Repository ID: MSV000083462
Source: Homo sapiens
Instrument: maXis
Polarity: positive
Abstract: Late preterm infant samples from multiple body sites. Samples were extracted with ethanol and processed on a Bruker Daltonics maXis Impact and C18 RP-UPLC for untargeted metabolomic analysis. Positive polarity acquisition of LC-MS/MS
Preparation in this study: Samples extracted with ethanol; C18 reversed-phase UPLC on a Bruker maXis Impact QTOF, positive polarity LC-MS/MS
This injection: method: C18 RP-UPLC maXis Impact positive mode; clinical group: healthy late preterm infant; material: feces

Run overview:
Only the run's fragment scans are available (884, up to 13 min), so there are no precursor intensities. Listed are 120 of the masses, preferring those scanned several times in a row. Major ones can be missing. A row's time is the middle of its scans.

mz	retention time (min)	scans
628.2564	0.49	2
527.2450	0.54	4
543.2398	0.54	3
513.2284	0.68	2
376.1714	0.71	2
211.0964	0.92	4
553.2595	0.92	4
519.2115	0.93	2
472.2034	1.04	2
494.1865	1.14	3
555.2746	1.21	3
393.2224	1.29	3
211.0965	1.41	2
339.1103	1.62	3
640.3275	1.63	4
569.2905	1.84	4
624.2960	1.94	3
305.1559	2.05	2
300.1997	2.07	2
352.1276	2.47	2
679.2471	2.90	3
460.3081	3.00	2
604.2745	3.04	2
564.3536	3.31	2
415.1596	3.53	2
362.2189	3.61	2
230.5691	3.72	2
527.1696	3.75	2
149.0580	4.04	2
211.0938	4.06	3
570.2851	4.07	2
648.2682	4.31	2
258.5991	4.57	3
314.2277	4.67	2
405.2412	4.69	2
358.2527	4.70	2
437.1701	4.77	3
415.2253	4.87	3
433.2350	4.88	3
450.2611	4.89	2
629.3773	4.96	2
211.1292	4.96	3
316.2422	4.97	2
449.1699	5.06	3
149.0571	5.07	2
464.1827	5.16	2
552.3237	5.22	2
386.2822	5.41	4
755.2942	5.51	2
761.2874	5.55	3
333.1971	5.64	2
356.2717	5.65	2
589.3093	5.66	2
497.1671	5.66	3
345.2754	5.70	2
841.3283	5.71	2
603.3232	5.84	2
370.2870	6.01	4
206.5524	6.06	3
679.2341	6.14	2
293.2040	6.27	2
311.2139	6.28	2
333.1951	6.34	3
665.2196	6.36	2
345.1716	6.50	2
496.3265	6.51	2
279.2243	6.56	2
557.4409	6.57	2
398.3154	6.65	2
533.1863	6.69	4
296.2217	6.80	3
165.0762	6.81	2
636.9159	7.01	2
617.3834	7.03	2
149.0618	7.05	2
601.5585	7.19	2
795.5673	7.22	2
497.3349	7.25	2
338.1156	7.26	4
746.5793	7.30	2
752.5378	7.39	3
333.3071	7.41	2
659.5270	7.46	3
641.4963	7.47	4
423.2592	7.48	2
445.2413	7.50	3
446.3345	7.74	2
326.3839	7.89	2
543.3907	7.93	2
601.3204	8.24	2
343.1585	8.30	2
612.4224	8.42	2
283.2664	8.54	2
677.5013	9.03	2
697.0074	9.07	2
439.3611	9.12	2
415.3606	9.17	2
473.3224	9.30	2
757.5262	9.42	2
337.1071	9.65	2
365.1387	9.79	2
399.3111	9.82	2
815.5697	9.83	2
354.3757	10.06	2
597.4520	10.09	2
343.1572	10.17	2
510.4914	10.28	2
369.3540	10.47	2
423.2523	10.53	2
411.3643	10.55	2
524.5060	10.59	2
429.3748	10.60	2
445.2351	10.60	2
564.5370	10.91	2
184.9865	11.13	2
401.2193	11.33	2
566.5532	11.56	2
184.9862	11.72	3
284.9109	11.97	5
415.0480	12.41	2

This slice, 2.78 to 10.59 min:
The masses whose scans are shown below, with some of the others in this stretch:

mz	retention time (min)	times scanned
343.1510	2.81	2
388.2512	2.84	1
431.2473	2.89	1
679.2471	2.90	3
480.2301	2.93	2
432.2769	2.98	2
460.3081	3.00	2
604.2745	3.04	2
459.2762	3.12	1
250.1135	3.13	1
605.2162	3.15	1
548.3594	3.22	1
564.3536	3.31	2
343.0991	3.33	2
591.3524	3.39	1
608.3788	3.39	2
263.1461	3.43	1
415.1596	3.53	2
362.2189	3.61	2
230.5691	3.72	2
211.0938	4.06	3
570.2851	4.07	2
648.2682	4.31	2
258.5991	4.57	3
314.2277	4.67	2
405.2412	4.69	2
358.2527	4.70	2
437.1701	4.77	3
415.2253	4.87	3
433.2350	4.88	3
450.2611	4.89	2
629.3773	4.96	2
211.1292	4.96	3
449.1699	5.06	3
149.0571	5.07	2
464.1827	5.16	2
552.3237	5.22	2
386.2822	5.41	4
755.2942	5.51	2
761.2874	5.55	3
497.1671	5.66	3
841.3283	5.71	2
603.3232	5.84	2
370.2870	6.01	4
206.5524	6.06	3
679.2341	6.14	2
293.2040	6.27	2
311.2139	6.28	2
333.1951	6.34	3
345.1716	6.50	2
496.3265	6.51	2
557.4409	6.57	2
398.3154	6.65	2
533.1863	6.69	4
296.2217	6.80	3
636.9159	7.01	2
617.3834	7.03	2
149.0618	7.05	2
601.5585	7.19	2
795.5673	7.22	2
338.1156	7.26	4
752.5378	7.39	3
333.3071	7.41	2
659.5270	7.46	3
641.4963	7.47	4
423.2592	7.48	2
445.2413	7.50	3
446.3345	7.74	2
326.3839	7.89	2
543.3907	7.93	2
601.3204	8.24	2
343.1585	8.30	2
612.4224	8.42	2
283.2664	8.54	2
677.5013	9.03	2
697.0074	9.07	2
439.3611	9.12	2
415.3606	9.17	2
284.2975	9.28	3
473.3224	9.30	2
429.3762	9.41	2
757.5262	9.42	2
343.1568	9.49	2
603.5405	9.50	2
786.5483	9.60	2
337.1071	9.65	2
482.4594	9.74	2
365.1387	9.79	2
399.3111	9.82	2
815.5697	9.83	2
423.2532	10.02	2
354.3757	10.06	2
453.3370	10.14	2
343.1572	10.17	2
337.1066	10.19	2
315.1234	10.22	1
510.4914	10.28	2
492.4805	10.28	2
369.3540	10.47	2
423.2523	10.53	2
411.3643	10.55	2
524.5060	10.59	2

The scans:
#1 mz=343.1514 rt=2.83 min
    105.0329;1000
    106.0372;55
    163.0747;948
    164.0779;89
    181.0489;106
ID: Assigned ions: 181.0489 C9H9O4+, 163.0747 C10H11O2+, 105.0329 C7H5O+. Tentatively Di(propylene glycol) dibenzoate, CC(COCC(C)OC(=O)c1ccccc1)OC(=O)c1ccccc1 (C20H22O5, [M+H]+). Confidence 0.60.
Possible structures for C20H22O5 [M+H]+ (probability): Di(propylene glycol) dibenzoate, CC(COCC(C)OC(=O)c1ccccc1)OC(=O)c1ccccc1, p=0.60; 2-(2-benzoyloxypropoxy)propyl benzoate, CC(COC(=O)c1ccccc1)OCC(C)OC(=O)c1ccccc1, p=0.11; 3-(3-benzoyloxypropoxy)propyl benzoate, O=C(OCCCOCCCOC(=O)c1ccccc1)c1ccccc1, p=0.10; 2-(1-benzoyloxypropan-2-yloxy)propyl benzoate, CC(COC(=O)c1ccccc1)OC(C)COC(=O)c1ccccc1, p=0.09; other, p=0.10

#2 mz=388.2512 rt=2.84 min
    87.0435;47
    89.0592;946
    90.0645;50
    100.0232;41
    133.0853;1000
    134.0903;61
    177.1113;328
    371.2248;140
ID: Fragment formulas: 133.0853 C6H13O3+, 89.0592 C4H9O2+. Likely Octaethylene glycol, OCCOCCOCCOCCOCCOCCOCCOCCO (C16H34O9, [M+NH4]+). Confidence 0.88. Class: Organooxygen compounds.
Possible structures for C16H34O9 [M+NH4]+ (probability): Octaethylene glycol, OCCOCCOCCOCCOCCOCCOCCOCCO, p=0.88; other, p=0.12

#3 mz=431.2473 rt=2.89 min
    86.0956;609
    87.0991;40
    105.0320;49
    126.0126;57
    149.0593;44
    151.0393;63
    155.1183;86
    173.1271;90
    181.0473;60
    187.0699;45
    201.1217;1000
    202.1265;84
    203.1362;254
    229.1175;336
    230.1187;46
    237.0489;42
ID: C19H35N4O7+; most likely C19H34N4O7 as [M+H]+. No structure assigned. This scan alone may not settle the call. Confidence 0.89.

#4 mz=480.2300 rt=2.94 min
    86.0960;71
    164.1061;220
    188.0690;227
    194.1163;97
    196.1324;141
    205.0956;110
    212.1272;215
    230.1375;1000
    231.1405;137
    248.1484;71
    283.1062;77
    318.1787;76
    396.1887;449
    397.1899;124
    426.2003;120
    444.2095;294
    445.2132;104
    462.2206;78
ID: C23H34N3O8+; most likely C23H33N3O8 as [M+H]+. No structure assigned. Confidence 0.80. Class: Carboxylic acids and derivatives. This scan alone may not settle the call.
Possible structures for C23H33N3O8 [M+H]+ (probability): CC(C)CC(NCC(=O)C(O)C(O)C(O)CO)C(=O)NC(Cc1c[nH]c2ccccc12)C(=O)O (in silico), p=0.11; CCC(C)C(NCC(=O)C(O)C(O)C(O)CO)C(=O)NC(Cc1c[nH]c2ccccc12)C(=O)O (in silico), p=0.03; other, p=0.86

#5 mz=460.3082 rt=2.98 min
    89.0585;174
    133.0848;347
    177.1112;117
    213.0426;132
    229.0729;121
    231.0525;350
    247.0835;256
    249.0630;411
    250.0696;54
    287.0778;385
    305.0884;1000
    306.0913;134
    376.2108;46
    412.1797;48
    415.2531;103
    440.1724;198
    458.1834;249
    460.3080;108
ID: Best ion formula, uncertain: C20H46NO10+. This scan alone may not settle the call.

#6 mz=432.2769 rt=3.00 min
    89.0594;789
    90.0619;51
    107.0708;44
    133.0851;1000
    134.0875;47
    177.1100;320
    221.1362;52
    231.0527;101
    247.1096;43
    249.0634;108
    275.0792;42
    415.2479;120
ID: Peaks explained: 133.0851 C6H13O3+, 89.0594 C4H9O2+. Likely Nonaethylene glycol, OCCOCCOCCOCCOCCOCCOCCOCCOCCO (C18H38O10, [M+NH4]+). Confidence 0.78.
Possible structures for C18H38O10 [M+NH4]+ (probability): Nonaethylene glycol, OCCOCCOCCOCCOCCOCCOCCOCCOCCO, p=0.78; other, p=0.22

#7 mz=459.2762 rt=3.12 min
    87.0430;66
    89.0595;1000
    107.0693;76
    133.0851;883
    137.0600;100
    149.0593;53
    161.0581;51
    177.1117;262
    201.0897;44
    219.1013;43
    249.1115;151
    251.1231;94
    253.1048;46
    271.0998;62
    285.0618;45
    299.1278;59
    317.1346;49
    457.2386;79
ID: Assigned product ions: 249.1115 C14H17O4+, 177.1117 C8H17O4+, 133.0851 C6H13O3+, 89.0595 C4H9O2+. Likely decaethylene glycol, OCCOCCOCCOCCOCCOCCOCCOCCOCCOCCO (C20H42O11, [M+H]+). Confidence 0.87.
Possible structures for C20H42O11 [M+H]+ (probability): decaethylene glycol, OCCOCCOCCOCCOCCOCCOCCOCCOCCOCCO, p=0.87; other, p=0.13

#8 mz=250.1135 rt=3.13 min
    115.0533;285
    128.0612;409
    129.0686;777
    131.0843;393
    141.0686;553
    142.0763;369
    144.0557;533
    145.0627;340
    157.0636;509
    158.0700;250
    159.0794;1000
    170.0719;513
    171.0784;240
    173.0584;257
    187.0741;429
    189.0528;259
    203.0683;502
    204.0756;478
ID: Best ion formula, uncertain: C14H17O4+. The selected precursor is its M+1 isotope peak. Confidence 0.79.

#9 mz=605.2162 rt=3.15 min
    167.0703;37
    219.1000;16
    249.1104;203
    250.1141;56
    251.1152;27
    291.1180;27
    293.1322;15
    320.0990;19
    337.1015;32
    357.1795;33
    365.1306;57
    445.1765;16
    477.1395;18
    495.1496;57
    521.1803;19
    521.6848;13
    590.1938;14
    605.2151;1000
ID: Fragment formulas: 445.1765 C20H29O11+, 365.1306 C11H25O13+, 337.1015 C9H21O13+. Tentatively COc1cc(C2c3c(cc(OC)c(OC)c3O)CC(CO)C2COC2OC(CO)C(O)C(O)C2O)cc(OC)c1O or a related isomer (C28H38O13, [M+Na]+). Confidence 0.52.

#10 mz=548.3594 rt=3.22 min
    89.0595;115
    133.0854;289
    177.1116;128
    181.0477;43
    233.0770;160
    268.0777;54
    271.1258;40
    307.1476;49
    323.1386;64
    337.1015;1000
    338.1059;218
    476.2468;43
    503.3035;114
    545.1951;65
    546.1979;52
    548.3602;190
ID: Ion formula C24H54NO12+; adduct and structure open. This scan alone may not settle the call. Some main peaks are unassigned, so the spectrum may be mixed.

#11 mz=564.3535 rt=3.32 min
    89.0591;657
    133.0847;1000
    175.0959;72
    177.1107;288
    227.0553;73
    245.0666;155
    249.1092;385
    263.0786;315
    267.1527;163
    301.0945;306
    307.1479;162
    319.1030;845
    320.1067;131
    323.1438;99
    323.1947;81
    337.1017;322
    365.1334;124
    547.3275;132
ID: Fragments: 337.1017 C9H21O13+, 301.0945 C13H17O8+, 263.0786 C10H15O8+, 177.1107 C8H17O4+, 133.0847 C6H13O3+, 89.0591 C4H9O2+. Likely dodecaethylene glycol, OCCOCCOCCOCCOCCOCCOCCOCCOCCOCCOCCOCCO (C24H50O13, [M+NH4]+). Confidence 0.80. Class: Organooxygen compounds.
Possible structures for C24H50O13 [M+NH4]+ (probability): dodecaethylene glycol, OCCOCCOCCOCCOCCOCCOCCOCCOCCOCCOCCOCCO, p=0.80; other, p=0.20

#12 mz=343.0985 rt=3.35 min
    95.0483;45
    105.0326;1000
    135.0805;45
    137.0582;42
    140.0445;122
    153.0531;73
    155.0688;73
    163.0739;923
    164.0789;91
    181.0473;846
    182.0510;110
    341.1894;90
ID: Fragments: 135.0805 C9H11O+, 105.0326 C7H5O+, 95.0483 C6H7O+. Tentatively COc1cc(C(=O)OCC2OC(O)C(O)C(O)C2O)cc(OC)c1O or a related isomer (C15H20O10, [M+H-H2O]+).

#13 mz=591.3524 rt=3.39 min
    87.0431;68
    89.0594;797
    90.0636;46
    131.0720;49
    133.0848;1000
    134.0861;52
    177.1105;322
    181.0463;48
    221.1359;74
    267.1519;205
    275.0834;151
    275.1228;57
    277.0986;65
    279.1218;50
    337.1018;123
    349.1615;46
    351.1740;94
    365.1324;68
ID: Peaks explained: 365.1324 C11H25O13+, 337.1018 C9H21O13+, 279.1218 C15H19O5+, 133.0848 C6H13O3+, 89.0594 C4H9O2+, 87.0431 C4H7O2+. Likely HO-PEG13-OH, OCCOCCOCCOCCOCCOCCOCCOCCOCCOCCOCCOCCOCCO (C26H54O14, [M+H]+). Confidence 0.75. Class: Organooxygen compounds.
Possible structures for C26H54O14 [M+H]+ (probability): HO-PEG13-OH, OCCOCCOCCOCCOCCOCCOCCOCCOCCOCCOCCOCCOCCO, p=0.75; other, p=0.25

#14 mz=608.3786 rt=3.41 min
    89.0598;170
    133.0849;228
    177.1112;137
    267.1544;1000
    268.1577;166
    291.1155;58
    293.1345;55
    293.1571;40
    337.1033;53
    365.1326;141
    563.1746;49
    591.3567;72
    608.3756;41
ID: Comes out with scan 13, and together they fit one molecule, C26H54O14, as [M+H]+ there and [M+NH4]+ here. That would make the ion C26H58NO14+.

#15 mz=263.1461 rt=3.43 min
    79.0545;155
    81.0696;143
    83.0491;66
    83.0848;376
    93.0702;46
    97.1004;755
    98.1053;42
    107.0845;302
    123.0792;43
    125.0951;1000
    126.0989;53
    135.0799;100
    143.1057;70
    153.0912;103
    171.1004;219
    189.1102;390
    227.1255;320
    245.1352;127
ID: Fragment formulas: 125.0951 C8H13O+, 97.1004 C7H13+, 83.0848 C6H11+. Likely the lipid MG 9:1;O2 (C12H22O6, [M+H]+). Confidence 0.77.

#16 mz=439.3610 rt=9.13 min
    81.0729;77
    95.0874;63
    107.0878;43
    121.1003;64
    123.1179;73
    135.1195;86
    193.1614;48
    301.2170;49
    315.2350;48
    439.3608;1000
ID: C30H47O2+; most likely C30H46O2 as [M+H]+. No structure assigned. This scan alone may not settle the call. Confidence 0.80.
Possible structures for C30H46O2 [M+H]+ (probability): Olean-12-ene-3,11-dione, CC1(C)CCC2(C)CCC3(C)C(=CC(=O)C4C5(C)CCC(=O)C(C)(C)C5CCC43C)C2C1, p=0.06; CC1(CO)CCC2(C)CCC3(C)C(=CC(=O)C4C5(C)CC=CC(C)(C)C5CCC43C)C2C1, p=0.05; CC1CCC2(C)CCC3(C)C(=CC(=O)C4C5(C)CCC(=O)C(C)(C)C5CCC43C)C2C1C, p=0.05; other, p=0.84

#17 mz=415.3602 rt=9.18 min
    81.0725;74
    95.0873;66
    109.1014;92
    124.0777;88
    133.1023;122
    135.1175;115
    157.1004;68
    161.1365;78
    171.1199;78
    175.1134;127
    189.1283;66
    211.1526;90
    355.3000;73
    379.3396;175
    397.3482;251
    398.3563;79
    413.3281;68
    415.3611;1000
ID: Best ion formula, uncertain: C28H47O2+. Confidence 0.76.
Possible structures for C28H46O2 [M+H]+ (probability): CC(C)CCCC(C)C1CCC2C3C(O)C=C4CC(=O)CC(C)C4(C)C3CCC12C, p=0.08; CC(C)CCCC(C)C1CCC2C3C(O)C=C4CC(=O)C(C)CC4(C)C3CCC12C, p=0.07; CC(C)CCCC(C)C1CCC2C3C(=O)C4CC45CC(O)CCC5(C)C3CCC12C, p=0.07; CCC(C)CCCC(C)C1CCC2C3C(O)C=C4CC(=O)CCC4(C)C3CCC12C, p=0.06; other, p=0.72

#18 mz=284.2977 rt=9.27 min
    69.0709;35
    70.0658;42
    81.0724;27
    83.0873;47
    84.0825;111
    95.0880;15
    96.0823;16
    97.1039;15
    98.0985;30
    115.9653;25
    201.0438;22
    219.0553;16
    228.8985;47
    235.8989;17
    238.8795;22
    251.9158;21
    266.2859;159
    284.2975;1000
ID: Best ion formula, uncertain: C18H38NO+. This scan alone may not settle the call. Confidence 0.78.

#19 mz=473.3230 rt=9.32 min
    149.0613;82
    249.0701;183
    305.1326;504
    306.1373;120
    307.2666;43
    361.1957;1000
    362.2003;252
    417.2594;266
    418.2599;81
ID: C29H46O3P+; most likely C29H45O3P as [M+H]+. No structure assigned. This scan alone may not settle the call. Confidence 0.72.
Possible structures for C29H45O3P [M+H]+ (probability): CC(C)(C)c1ccc(OP(C)(=O)Oc2ccc(C(C)(C)C)cc2C(C)(C)C)c(C(C)(C)C)c1, p=0.18; bis(2,4-ditert-butylphenyl) methyl phosphite, COP(Oc1ccc(C(C)(C)C)cc1C(C)(C)C)Oc1ccc(C(C)(C)C)cc1C(C)(C)C, p=0.10; Cc1cc(C(C)(C)C)c(OP(O)Oc2ccc(C(C)(C)C)cc2C(C)(C)C)c(C(C)(C)C)c1, p=0.08; other, p=0.64

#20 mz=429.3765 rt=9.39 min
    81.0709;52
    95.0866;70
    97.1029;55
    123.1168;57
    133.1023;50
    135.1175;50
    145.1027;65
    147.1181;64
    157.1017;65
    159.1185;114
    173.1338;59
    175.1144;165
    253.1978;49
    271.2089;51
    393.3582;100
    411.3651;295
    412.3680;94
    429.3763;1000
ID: C29H49O2+; most likely C29H48O2 as [M+H]+. No structure assigned. Confidence 0.78.
Possible structures for C29H48O2 [M+H]+ (probability): CCC(CCC(C)C1CCC2C3C(=O)C=C4CC(O)CCC4(C)C3CCC12C)C(C)C, p=0.12; CCC(CCC(C)C1CCC2C3C(C=O)=C4CC(O)CCC4(C)C3CCC12C)C(C)C, p=0.08; Stigmastane-3,6-dione, CCC(CCC(C)C1CCC2C3CC(=O)C4CC(=O)CCC4(C)C3CCC12C)C(C)C, p=0.04; other, p=0.76

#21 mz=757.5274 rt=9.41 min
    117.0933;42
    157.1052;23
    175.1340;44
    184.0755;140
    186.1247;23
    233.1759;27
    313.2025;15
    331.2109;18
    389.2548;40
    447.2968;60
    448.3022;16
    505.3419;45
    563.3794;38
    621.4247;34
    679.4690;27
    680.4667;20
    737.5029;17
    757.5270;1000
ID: Best ion formula, uncertain: C42H75N2NaO6P+. This ion alone may not settle the call. Confidence 0.86.

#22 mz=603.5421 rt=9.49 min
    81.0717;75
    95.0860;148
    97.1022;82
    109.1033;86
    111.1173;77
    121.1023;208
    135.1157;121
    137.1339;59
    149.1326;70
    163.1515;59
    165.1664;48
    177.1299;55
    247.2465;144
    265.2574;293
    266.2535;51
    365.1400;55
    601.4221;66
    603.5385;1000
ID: Best ion formula, uncertain: C39H71O4+. This scan alone may not settle the call. Confidence 0.73.

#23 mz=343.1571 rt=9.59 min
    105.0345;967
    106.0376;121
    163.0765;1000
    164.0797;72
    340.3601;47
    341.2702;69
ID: Peaks explained: 163.0765 C10H11O2+, 105.0345 C7H5O+. Tentatively Di(propylene glycol) dibenzoate, CC(COCC(C)OC(=O)c1ccccc1)OC(=O)c1ccccc1 (C20H22O5, [M+H]+). Confidence 0.61. Class: Benzene and substituted derivatives.
Possible structures for C20H22O5 [M+H]+ (probability): Di(propylene glycol) dibenzoate, CC(COCC(C)OC(=O)c1ccccc1)OC(=O)c1ccccc1, p=0.61; 2-(2-benzoyloxypropoxy)propyl benzoate, CC(COC(=O)c1ccccc1)OCC(C)OC(=O)c1ccccc1, p=0.11; 3-(3-benzoyloxypropoxy)propyl benzoate, O=C(OCCCOCCCOC(=O)c1ccccc1)c1ccccc1, p=0.10; 2-(1-benzoyloxypropan-2-yloxy)propyl benzoate, CC(COC(=O)c1ccccc1)OC(C)COC(=O)c1ccccc1, p=0.09; other, p=0.09

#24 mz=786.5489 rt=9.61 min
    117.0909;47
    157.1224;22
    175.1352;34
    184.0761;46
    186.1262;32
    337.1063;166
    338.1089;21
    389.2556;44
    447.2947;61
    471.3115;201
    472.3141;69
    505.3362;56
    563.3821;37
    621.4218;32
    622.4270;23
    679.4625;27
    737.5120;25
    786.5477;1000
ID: Best ion formula, uncertain: C44H78NNaO7P+. This ion alone may not settle the call.

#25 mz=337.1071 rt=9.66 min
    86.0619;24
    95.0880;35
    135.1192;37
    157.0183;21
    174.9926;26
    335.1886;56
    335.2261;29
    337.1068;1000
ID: Best ion formula, uncertain: C18H18NaO5+. This scan alone may not settle the call.

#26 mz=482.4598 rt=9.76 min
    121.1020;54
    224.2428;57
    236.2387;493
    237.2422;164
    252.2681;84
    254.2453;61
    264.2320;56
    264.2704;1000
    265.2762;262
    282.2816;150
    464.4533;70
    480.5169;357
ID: Fragment formulas: 282.2816 C18H36NO+, 264.2704 C18H34N+, 264.2320 C17H30NO+, 252.2681 C17H34N+, 236.2387 C16H30N+, 121.1020 C9H13+. Likely the lipid Cer 30:1;O2 (C30H59NO3, [M+H]+). Confidence 0.73.

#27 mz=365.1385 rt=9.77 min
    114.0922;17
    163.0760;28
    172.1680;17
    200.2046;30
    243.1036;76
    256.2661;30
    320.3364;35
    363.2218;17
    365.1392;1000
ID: Best ion formula, uncertain: C20H22NaO5+. This scan alone may not settle the call.

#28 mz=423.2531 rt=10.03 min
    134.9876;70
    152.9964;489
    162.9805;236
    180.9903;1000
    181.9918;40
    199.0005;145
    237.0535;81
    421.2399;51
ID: C20H40O7P+; most likely C20H39O7P as [M+H]+. No structure assigned. This scan alone may not settle the call. Confidence 0.73.
Possible structures for C20H39O7P [M+H]+ (probability): dibutyl 2-dibutoxyphosphorylbutanedioate, CCCCOC(=O)CC(C(=O)OCCCC)P(=O)(OCCCC)OCCCC, p=0.26; (1,4-dioctoxy-1,4-dioxobutan-2-yl)phosphonic acid, CCCCCCCCOC(=O)CC(C(=O)OCCCCCCCC)P(=O)(O)O, p=0.10; other, p=0.64

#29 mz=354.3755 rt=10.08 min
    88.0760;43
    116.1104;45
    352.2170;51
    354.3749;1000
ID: Ion formula C23H48NO+; adduct and structure open. This scan alone may not settle the call.

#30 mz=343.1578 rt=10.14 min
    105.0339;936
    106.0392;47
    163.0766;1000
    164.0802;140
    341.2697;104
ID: Assigned product ions: 163.0766 C10H11O2+, 105.0339 C7H5O+. Tentatively Di(propylene glycol) dibenzoate, CC(COCC(C)OC(=O)c1ccccc1)OC(=O)c1ccccc1 (C20H22O5, [M+H]+). Confidence 0.61. Class: Benzene and substituted derivatives.
Possible structures for C20H22O5 [M+H]+ (probability): Di(propylene glycol) dibenzoate, CC(COCC(C)OC(=O)c1ccccc1)OC(=O)c1ccccc1, p=0.61; 2-(2-benzoyloxypropoxy)propyl benzoate, CC(COC(=O)c1ccccc1)OCC(C)OC(=O)c1ccccc1, p=0.11; 3-(3-benzoyloxypropoxy)propyl benzoate, O=C(OCCCOCCCOC(=O)c1ccccc1)c1ccccc1, p=0.10; 2-(1-benzoyloxypropan-2-yloxy)propyl benzoate, CC(COC(=O)c1ccccc1)OC(C)COC(=O)c1ccccc1, p=0.09; other, p=0.09

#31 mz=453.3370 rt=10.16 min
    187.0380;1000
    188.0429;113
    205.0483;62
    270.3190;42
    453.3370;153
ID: Best ion formula, uncertain: C28H46NaO3+. This ion alone may not settle the call. Confidence 0.69.

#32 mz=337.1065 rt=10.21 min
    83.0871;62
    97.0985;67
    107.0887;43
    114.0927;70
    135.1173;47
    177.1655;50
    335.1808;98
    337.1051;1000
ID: Best ion formula, uncertain: C18H18NaO5+. This scan alone may not settle the call.

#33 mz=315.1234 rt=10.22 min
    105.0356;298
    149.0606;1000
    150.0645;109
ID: Assigned ions: 149.0606 C9H9O2+, 105.0356 C7H5O+. Likely Diethylene glycol dibenzoate, O=C(OCCOCCOC(=O)c1ccccc1)c1ccccc1 or a close isomer (C18H18O5, [M+H]+). Confidence 0.89.
Possible structures for C18H18O5 [M+H]+ (probability): Diethylene glycol dibenzoate, O=C(OCCOCCOC(=O)c1ccccc1)c1ccccc1, p=0.45; other, p=0.55

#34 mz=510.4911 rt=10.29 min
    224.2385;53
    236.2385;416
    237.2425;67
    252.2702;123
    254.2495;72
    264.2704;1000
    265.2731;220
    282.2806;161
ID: A weak lead: Cer 32:1;O2, C32H63NO3, [M+H]+. Confidence 0.60.

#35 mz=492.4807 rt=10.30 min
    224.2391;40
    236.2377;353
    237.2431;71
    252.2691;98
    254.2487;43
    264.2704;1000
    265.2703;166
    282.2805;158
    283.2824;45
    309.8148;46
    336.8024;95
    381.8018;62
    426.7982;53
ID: Appears at about the same time as scan 34, and the two masses fit one molecule, C32H63NO3, as [M+H]+ there and [M+H-H2O]+ here. So this ion is probably C32H62NO2+.

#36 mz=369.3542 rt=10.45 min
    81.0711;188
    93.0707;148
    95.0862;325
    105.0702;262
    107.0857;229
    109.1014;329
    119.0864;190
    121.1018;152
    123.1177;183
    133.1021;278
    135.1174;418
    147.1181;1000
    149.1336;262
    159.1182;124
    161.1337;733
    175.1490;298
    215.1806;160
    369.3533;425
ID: C27H45+; most likely C27H48O2 as [M+H-2H2O]+. No structure assigned. This scan alone may not settle the call. Confidence 0.74.
Possible structures for C27H48O2 [M+H-2H2O]+ (probability): 5-beta-cholestan-3-beta,6-beta-diol, CC(C)CCCC(C)C1CCC2C3CC(O)C4CC(O)CCC4(C)C3CCC12C, p=0.10; CC(C)CCCC(C)C1CCC2C3CCC4CC(O)CC(O)C4(C)C3CCC12C, p=0.05; 5beta-cholestane-3alpha,7alpha-diol, CC(C)CCCC(C)C1CCC2C3C(O)CC4CC(O)CCC4(C)C3CCC12C, p=0.04; 5alpha-Hydroxycholesterol, CC(C)CCCC(C)C1CCC2C3CCC4(O)CC(O)CCC4(C)C3CCC12C, p=0.04; other, p=0.77

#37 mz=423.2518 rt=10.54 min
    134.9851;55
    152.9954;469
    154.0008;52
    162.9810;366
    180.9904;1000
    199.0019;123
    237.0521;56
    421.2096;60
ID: C20H40O7P+; most likely C20H39O7P as [M+H]+. No structure assigned. This scan alone may not settle the call. Confidence 0.76.
Possible structures for C20H39O7P [M+H]+ (probability): dibutyl 2-dibutoxyphosphorylbutanedioate, CCCCOC(=O)CC(C(=O)OCCCC)P(=O)(OCCCC)OCCCC, p=0.26; (1,4-dioctoxy-1,4-dioxobutan-2-yl)phosphonic acid, CCCCCCCCOC(=O)CC(C(=O)OCCCCCCCC)P(=O)(O)O, p=0.10; other, p=0.64

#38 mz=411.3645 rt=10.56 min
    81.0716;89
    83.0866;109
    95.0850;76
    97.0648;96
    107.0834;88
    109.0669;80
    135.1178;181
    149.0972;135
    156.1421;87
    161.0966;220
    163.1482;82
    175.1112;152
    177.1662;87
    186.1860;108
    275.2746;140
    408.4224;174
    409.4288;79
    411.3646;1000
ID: C29H47O+; most likely C29H46O as [M+H]+. No structure assigned. This scan alone may not settle the call. Confidence 0.71.
Possible structures for C29H46O [M+H]+ (probability): Stigmasta-4,6-dien-3-one, CCC(CCC(C)C1CCC2C3C=CC4=CC(=O)CCC4(C)C3CCC12C)C(C)C, p=0.32; Stigmasta-3,5-dien-7-one, CCC(CCC(C)C1CCC2C3C(=O)C=C4C=CCCC4(C)C3CCC12C)C(C)C, p=0.06; other, p=0.62

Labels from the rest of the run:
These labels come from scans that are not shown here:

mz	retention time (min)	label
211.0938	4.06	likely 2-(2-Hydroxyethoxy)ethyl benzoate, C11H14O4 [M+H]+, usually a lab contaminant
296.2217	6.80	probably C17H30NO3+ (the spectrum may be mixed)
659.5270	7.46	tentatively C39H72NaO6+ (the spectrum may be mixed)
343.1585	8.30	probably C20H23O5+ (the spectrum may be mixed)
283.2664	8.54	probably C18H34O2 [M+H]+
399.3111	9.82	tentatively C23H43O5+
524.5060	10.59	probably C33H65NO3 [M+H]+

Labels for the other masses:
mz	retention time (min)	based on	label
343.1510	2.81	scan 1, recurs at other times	tentatively Di(propylene glycol) dibenzoate, C20H22O5 [M+H]+, usually a lab contaminant (perhaps background, or a peak's tail)
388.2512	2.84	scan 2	likely Octaethylene glycol, C16H34O9 [M+NH4]+, usually a lab contaminant
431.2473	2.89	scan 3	probably C19H34N4O7 [M+H]+
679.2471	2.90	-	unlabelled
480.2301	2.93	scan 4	probably C23H33N3O8 [M+H]+
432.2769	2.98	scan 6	likely Nonaethylene glycol, C18H38O10 [M+NH4]+, usually a lab contaminant
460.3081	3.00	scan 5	tentatively C20H46NO10+
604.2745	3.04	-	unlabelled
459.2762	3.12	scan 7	likely decaethylene glycol, C20H42O11 [M+H]+, usually a lab contaminant
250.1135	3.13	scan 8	perhaps an isotope peak of C14H17O4+
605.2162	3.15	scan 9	tentatively COc1cc(C2c3c(cc(OC)c(OC)c3O)CC(CO)C2COC2OC(CO)C(O)C(O)C2O)cc(OC)c1O or an isomer, C28H38O13 [M+Na]+
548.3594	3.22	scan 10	probably C24H54NO12+ (the spectrum may be mixed)
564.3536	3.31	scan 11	likely dodecaethylene glycol, C24H50O13 [M+NH4]+, usually a lab contaminant
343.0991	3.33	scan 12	tentatively COc1cc(C(=O)OCC2OC(O)C(O)C(O)C2O)cc(OC)c1O or an isomer, C15H20O10 [M+H-H2O]+
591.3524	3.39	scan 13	likely HO-PEG13-OH, C26H54O14 [M+H]+, usually a lab contaminant
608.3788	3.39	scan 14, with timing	probably [M+NH4]+ of the molecule that gives 591.3524 (likely HO-PEG13-OH), usually a lab contaminant
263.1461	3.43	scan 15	likely MG 9:1;O2, C12H22O6 [M+H]+
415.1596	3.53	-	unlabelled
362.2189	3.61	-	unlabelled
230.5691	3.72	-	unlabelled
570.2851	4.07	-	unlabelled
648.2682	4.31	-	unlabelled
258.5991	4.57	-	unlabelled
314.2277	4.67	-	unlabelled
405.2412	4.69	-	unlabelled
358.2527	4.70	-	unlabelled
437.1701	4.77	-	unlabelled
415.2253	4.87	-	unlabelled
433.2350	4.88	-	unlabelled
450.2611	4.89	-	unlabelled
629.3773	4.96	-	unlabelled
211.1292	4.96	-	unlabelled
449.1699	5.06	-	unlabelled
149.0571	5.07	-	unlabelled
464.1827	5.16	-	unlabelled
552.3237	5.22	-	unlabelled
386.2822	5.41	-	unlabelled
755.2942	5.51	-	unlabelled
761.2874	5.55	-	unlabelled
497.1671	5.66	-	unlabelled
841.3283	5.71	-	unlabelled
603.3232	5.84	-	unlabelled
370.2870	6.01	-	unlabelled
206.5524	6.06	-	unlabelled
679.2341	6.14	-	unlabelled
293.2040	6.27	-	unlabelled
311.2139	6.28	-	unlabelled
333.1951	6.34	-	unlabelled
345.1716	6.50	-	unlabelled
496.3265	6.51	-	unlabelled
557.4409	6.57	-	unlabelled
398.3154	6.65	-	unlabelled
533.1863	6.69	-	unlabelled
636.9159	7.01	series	probably an ethoxylated polymer, one of a series with steps of C2H4O
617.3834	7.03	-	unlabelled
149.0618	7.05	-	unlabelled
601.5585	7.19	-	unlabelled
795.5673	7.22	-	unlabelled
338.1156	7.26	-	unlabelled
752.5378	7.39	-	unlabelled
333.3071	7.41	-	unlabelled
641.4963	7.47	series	probably an ethoxylated polymer, one of a series with steps of C2H4O
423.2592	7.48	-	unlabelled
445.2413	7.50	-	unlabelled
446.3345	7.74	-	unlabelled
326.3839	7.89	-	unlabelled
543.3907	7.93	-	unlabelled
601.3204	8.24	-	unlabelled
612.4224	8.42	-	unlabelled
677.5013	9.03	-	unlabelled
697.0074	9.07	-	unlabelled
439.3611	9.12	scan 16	probably C30H46O2 [M+H]+
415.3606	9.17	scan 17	tentatively C28H47O2+
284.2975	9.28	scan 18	tentatively C18H38NO+
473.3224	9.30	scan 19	probably C29H45O3P [M+H]+
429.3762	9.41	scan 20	probably C29H48O2 [M+H]+
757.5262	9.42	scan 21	tentatively C42H75N2NaO6P+
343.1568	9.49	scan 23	tentatively Di(propylene glycol) dibenzoate, C20H22O5 [M+H]+, usually a lab contaminant
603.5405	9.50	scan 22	tentatively C39H71O4+
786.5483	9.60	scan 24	tentatively C44H78NNaO7P+
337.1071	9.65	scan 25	tentatively C18H18NaO5+
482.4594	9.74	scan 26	likely Cer 30:1;O2, C30H59NO3 [M+H]+
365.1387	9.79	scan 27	tentatively C20H22NaO5+
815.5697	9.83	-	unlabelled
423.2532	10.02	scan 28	probably C20H39O7P [M+H]+
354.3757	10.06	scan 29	probably C23H48NO+
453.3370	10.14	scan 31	tentatively C28H46NaO3+
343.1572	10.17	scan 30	tentatively Di(propylene glycol) dibenzoate, C20H22O5 [M+H]+, usually a lab contaminant
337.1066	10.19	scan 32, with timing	probably [M+Na]+ of the molecule that gives 315.1234 (likely Diethylene glycol dibenzoate or an isomer), usually a lab contaminant
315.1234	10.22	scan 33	likely Diethylene glycol dibenzoate or an isomer, C18H18O5 [M+H]+, usually a lab contaminant
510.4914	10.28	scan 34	tentatively Cer 32:1;O2, C32H63NO3 [M+H]+
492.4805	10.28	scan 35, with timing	probably [M+H-H2O]+ of the molecule that gives 510.4914 (tentatively Cer 32:1;O2)
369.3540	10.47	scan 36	probably C27H48O2 [M+H-2H2O]+
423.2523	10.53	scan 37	probably C20H39O7P [M+H]+
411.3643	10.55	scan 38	probably C29H46O [M+H]+

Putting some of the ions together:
- At 3.39 min, 2 masses probably come from one molecule, likely HO-PEG13-OH (C26H54O14), usually a lab contaminant: 591.3524 [M+H]+ and 608.3788 [M+NH4]+.
- At 10.22 min, 2 masses probably come from one molecule, likely Diethylene glycol dibenzoate or an isomer (C18H18O5), usually a lab contaminant: 315.1234 [M+H]+ and 337.1066 [M+Na]+.
- At 10.28 min, 2 masses probably come from one molecule, tentatively Cer 32:1;O2 (C32H63NO3): 510.4914 [M+H]+ and 492.4805 [M+H-H2O]+.